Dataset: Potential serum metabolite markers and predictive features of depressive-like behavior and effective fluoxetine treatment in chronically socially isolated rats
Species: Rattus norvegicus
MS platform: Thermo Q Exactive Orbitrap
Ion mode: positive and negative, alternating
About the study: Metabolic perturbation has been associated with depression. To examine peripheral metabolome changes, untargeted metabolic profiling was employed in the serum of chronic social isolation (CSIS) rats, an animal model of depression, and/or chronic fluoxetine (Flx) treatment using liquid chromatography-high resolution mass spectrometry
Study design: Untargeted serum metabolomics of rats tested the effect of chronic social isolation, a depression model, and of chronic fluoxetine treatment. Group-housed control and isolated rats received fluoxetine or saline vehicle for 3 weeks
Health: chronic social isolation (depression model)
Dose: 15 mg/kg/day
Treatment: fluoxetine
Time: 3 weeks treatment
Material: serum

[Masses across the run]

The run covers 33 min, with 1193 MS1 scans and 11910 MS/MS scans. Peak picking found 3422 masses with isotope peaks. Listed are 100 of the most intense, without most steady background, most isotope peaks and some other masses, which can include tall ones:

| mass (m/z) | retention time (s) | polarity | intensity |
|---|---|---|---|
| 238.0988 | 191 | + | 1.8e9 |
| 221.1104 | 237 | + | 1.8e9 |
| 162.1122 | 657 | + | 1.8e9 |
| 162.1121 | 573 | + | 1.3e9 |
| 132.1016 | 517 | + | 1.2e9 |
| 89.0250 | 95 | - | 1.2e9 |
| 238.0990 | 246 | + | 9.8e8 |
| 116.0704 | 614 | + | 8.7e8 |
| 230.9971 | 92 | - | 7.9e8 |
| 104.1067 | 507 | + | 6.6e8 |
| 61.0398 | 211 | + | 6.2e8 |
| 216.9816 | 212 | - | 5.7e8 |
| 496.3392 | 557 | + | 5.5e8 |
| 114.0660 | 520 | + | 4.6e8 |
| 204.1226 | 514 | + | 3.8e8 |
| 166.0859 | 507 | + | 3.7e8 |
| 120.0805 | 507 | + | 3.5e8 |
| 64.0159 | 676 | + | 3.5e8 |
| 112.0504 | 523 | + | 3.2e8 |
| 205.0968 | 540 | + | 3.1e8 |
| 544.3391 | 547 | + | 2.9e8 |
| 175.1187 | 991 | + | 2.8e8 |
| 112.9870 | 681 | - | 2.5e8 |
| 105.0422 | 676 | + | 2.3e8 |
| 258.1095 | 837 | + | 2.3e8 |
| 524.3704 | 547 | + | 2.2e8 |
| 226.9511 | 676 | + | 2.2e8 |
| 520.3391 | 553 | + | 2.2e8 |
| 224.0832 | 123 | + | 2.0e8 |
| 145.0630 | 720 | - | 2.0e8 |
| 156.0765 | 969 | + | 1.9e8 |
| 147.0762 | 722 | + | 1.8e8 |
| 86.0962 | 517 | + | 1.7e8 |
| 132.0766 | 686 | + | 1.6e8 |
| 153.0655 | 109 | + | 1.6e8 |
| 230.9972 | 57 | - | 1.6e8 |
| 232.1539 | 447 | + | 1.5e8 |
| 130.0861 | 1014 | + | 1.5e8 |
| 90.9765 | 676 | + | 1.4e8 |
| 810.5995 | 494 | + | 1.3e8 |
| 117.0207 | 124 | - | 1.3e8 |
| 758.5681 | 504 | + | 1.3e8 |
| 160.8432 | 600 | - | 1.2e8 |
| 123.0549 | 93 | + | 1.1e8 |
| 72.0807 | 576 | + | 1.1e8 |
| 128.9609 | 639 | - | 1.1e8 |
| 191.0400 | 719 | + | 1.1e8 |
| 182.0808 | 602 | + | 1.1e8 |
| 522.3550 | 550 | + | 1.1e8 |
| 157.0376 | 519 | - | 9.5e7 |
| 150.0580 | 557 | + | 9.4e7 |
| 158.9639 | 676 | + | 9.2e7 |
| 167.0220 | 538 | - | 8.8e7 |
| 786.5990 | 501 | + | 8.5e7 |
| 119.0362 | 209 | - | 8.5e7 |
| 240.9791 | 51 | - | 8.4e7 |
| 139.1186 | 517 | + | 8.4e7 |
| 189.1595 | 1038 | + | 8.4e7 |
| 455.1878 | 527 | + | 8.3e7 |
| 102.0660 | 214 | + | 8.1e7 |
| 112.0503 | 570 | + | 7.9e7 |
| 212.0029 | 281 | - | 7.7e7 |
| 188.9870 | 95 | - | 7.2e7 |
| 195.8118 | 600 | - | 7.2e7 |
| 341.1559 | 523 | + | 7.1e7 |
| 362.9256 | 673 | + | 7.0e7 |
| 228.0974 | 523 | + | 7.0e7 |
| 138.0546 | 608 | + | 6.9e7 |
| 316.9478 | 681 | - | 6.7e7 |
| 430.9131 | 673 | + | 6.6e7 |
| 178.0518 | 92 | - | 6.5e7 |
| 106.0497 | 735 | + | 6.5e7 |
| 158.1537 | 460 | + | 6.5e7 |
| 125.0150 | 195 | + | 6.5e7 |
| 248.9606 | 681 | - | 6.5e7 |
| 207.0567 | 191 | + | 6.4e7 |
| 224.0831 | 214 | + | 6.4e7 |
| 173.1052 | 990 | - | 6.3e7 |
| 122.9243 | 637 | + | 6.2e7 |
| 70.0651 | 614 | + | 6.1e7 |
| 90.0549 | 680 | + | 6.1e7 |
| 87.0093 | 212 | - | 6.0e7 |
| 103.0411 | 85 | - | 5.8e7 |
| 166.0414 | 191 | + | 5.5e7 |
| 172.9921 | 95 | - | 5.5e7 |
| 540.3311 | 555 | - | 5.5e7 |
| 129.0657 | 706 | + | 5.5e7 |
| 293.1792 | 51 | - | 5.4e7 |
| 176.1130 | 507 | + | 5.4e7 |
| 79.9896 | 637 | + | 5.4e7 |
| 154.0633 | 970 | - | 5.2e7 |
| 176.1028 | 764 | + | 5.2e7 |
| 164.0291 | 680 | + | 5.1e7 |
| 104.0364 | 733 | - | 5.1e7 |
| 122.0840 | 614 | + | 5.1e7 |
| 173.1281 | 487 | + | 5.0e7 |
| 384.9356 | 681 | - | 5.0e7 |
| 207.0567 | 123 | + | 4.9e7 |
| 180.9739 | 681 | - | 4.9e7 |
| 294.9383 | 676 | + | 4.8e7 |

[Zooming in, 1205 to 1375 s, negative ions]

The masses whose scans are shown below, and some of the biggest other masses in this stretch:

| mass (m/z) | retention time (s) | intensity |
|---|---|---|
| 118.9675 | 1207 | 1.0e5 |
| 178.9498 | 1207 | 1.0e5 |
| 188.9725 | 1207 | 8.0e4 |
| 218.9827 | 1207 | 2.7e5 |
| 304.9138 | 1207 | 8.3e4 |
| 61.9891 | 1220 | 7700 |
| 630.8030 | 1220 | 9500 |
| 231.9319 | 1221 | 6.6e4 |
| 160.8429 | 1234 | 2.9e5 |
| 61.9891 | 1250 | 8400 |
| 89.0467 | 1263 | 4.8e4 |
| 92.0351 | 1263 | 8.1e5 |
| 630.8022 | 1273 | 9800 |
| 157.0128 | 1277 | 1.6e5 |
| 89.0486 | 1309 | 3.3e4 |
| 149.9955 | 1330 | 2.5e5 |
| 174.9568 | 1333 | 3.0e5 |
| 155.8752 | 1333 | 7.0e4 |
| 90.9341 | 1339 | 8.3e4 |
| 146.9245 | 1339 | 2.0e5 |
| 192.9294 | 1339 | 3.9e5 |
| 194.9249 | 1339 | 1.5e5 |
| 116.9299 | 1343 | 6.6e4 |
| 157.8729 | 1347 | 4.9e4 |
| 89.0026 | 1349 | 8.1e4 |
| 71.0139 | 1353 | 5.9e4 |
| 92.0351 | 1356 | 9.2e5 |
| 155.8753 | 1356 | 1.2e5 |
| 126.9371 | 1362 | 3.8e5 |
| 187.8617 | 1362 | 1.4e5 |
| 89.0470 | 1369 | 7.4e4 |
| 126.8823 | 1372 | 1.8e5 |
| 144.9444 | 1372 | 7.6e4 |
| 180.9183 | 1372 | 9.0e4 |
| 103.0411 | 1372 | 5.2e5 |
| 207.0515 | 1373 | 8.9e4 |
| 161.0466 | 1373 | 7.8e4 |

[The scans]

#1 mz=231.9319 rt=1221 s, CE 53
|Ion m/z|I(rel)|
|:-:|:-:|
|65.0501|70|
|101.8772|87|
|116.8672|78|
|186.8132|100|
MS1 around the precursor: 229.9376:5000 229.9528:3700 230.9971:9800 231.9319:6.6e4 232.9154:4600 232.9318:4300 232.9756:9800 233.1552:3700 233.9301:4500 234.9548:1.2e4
Reads as inorganic or metal-containing ion.

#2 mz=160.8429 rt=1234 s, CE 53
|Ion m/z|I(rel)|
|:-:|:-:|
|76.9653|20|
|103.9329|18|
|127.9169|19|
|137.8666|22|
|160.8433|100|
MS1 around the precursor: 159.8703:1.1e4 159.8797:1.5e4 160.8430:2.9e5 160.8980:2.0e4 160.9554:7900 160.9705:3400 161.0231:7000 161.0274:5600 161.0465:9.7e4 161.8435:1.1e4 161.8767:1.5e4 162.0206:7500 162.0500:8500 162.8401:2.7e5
Reads as inorganic or metal-containing ion.

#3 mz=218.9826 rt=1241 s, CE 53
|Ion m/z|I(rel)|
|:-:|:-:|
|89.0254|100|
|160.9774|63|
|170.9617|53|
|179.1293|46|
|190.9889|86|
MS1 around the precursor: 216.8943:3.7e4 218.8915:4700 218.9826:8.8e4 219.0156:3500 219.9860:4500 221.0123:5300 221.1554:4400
Reads as inorganic or metal-containing ion. A better scan would help confirm this.

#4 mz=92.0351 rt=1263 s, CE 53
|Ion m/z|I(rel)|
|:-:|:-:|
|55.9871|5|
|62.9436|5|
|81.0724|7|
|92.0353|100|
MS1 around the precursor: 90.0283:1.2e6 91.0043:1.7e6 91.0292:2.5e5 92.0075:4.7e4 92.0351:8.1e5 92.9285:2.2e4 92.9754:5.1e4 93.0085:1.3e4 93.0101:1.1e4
Best ion formula, uncertain: C2H6NO3-.

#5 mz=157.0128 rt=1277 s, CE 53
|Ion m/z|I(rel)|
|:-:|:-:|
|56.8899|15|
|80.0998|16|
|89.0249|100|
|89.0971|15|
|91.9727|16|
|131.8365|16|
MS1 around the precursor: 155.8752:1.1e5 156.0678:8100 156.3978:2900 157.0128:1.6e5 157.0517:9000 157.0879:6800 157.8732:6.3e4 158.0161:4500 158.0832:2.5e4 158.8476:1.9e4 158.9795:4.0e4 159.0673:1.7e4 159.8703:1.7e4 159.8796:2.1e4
Unassigned.

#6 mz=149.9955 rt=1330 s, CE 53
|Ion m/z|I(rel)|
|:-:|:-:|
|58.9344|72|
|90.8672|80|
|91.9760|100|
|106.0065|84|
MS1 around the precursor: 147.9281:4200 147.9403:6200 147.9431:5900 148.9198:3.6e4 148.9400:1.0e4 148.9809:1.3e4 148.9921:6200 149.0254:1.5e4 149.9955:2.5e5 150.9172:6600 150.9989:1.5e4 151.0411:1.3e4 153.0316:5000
Reads as inorganic or metal-containing ion.

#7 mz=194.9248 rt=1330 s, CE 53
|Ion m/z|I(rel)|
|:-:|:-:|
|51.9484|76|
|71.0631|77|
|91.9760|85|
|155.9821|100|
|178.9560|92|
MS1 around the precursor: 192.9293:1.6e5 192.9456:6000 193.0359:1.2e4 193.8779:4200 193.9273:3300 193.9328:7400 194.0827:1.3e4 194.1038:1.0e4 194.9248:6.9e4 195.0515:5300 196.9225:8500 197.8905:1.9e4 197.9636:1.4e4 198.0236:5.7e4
Reads as inorganic or metal-containing ion.

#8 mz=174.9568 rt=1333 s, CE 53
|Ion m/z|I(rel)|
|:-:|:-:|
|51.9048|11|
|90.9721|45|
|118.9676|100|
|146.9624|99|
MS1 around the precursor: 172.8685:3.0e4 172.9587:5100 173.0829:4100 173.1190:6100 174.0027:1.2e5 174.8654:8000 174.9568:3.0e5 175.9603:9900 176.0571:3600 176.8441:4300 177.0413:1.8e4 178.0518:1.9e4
Reads as calcium adduct ion (CaC3H3O6-).

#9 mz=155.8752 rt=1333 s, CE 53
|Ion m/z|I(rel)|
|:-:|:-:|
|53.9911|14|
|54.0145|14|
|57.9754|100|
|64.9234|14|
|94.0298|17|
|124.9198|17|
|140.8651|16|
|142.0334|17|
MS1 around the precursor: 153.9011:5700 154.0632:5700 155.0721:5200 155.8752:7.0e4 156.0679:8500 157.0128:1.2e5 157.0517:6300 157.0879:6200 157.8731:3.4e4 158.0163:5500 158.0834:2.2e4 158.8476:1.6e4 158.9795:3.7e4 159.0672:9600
Reads as inorganic or metal-containing ion. A better scan would help confirm this.

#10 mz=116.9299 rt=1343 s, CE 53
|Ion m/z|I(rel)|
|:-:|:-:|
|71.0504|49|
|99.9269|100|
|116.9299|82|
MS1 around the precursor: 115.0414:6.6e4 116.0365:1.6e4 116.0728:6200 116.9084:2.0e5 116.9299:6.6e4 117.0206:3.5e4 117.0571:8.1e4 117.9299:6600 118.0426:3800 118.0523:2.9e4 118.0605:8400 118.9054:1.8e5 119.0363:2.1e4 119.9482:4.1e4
Reads as inorganic or metal-containing ion. A better scan would help confirm this. The spectrum may be mixed.

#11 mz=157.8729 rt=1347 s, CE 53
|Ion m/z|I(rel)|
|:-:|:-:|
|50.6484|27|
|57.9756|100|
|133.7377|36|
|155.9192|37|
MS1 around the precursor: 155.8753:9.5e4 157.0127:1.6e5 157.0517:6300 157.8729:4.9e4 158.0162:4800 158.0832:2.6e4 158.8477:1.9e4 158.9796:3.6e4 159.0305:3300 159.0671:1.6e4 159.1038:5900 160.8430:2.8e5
Reads as inorganic or metal-containing ion. A better scan would help confirm this.

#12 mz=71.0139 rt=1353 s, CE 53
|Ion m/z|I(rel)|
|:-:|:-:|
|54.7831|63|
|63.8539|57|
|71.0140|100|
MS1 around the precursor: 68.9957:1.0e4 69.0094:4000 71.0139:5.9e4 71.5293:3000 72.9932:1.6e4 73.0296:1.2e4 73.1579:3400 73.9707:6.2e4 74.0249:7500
Best ion formula, uncertain: C3H3O2-. This ion alone may not settle the call.

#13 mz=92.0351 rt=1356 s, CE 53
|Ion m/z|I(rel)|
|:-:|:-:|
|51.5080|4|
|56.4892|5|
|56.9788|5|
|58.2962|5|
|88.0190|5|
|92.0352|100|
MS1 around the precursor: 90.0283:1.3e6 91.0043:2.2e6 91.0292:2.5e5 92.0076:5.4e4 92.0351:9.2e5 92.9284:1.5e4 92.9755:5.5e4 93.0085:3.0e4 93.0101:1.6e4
Best ion formula, uncertain: C2H6NO3-. A better scan would help confirm this.

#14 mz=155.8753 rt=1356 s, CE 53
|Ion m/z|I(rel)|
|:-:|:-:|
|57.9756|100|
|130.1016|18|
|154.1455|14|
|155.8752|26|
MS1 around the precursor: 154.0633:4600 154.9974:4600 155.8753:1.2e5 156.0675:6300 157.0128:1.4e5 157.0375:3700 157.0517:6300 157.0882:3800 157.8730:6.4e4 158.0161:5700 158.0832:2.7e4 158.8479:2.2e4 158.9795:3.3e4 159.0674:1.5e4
Reads as inorganic or metal-containing ion. A better scan would help confirm this.

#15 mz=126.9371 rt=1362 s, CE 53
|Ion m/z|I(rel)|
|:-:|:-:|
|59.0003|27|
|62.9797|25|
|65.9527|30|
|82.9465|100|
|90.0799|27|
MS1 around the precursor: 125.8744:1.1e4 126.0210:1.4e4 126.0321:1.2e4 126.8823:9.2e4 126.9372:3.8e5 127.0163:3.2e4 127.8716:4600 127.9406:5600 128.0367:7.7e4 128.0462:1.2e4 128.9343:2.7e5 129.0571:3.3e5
Reads as inorganic or metal-containing ion.

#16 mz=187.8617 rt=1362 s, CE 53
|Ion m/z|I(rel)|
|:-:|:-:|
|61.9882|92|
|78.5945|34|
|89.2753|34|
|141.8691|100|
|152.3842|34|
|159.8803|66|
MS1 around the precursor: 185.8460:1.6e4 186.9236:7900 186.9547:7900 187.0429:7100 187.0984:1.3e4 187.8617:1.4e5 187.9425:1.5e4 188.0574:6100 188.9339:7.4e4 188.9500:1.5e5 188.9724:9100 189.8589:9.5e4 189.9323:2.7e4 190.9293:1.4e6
Reads as inorganic or metal-containing ion.

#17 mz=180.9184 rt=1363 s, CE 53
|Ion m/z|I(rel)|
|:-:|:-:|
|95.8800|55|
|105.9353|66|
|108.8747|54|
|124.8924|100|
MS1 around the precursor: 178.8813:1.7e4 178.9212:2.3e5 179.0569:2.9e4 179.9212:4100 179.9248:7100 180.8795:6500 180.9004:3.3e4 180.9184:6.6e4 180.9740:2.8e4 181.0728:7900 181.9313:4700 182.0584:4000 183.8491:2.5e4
Reads as inorganic or metal-containing ion. The spectrum may be mixed.

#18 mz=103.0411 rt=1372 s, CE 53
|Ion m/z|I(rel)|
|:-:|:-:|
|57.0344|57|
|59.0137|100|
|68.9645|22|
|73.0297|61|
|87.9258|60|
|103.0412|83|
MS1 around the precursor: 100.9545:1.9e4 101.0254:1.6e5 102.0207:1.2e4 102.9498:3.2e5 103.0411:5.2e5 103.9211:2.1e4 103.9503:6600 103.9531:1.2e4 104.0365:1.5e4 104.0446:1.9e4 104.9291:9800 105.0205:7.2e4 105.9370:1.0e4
No annotation.

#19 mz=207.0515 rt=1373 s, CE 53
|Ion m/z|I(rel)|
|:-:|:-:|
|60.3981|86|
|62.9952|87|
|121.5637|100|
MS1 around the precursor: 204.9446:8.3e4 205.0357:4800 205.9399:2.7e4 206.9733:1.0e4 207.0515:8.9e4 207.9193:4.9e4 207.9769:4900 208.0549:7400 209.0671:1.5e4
Best ion formula, uncertain: C8H7N4O3-. This ion alone may not settle the call. Much of the strong signal is not assigned to this ion.

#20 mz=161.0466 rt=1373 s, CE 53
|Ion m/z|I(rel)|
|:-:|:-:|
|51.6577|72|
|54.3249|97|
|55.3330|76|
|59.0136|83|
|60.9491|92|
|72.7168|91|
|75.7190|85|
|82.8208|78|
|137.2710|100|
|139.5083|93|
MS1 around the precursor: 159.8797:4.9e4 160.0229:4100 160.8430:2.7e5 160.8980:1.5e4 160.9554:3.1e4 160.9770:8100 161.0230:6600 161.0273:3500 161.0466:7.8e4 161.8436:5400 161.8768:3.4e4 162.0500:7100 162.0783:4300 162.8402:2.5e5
Best ion formula, uncertain: C7H5N4O-. A better scan would help confirm this. Much of the strong signal is not assigned to this ion. The spectrum may be mixed.

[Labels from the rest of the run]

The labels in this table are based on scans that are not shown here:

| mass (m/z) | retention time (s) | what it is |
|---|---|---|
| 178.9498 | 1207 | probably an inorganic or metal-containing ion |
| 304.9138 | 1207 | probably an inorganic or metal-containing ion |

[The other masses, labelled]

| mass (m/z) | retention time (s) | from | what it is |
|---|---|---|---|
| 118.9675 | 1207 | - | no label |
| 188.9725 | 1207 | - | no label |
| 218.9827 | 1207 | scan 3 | probably an inorganic or metal-containing ion |
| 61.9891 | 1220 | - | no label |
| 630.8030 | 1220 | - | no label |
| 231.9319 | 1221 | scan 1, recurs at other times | probably an inorganic or metal-containing ion (perhaps background, or a peak's tail) |
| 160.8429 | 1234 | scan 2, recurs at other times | probably an inorganic or metal-containing ion (perhaps background, or a peak's tail) |
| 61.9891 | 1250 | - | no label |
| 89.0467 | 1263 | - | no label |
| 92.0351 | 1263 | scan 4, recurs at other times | tentatively C2H6NO3- (perhaps background, or a peak's tail) |
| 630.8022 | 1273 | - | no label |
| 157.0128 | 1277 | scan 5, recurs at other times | no label (perhaps background, or a peak's tail) |
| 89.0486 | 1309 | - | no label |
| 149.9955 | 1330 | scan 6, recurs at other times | probably an inorganic or metal-containing ion (perhaps background, or a peak's tail) |
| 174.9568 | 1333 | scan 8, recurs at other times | probably a calcium adduct ion (perhaps background, or a peak's tail) |
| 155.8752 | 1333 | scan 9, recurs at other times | probably an inorganic or metal-containing ion (perhaps background, or a peak's tail) |
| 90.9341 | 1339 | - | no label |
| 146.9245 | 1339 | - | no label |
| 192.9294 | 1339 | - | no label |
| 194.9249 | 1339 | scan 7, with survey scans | probably an isotope peak of 192.9294 |
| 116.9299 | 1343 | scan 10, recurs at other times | probably an inorganic or metal-containing ion (perhaps background, or a peak's tail) |
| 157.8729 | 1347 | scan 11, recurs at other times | probably an inorganic or metal-containing ion (perhaps background, or a peak's tail) |
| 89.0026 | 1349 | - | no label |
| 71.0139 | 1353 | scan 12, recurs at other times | tentatively C3H3O2- (perhaps background, or a peak's tail) |
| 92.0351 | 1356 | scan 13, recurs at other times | tentatively C2H6NO3- (perhaps background, or a peak's tail) |
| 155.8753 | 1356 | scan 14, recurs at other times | probably an inorganic or metal-containing ion (perhaps background, or a peak's tail) |
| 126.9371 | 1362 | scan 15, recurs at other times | probably an inorganic or metal-containing ion (perhaps background, or a peak's tail) |
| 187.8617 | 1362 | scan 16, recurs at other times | probably an inorganic or metal-containing ion (perhaps background, or a peak's tail) |
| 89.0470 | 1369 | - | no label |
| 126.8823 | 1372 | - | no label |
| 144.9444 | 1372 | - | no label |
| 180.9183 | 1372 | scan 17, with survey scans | probably an isotope peak of 178.9212 |
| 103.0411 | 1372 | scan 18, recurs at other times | no label (perhaps background, or a peak's tail) |
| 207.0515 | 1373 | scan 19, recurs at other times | tentatively C8H7N4O3- (the spectrum may be mixed) (perhaps background, or a peak's tail) |
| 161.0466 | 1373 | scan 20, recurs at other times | tentatively C7H5N4O- (the spectrum may be mixed) (perhaps background, or a peak's tail) |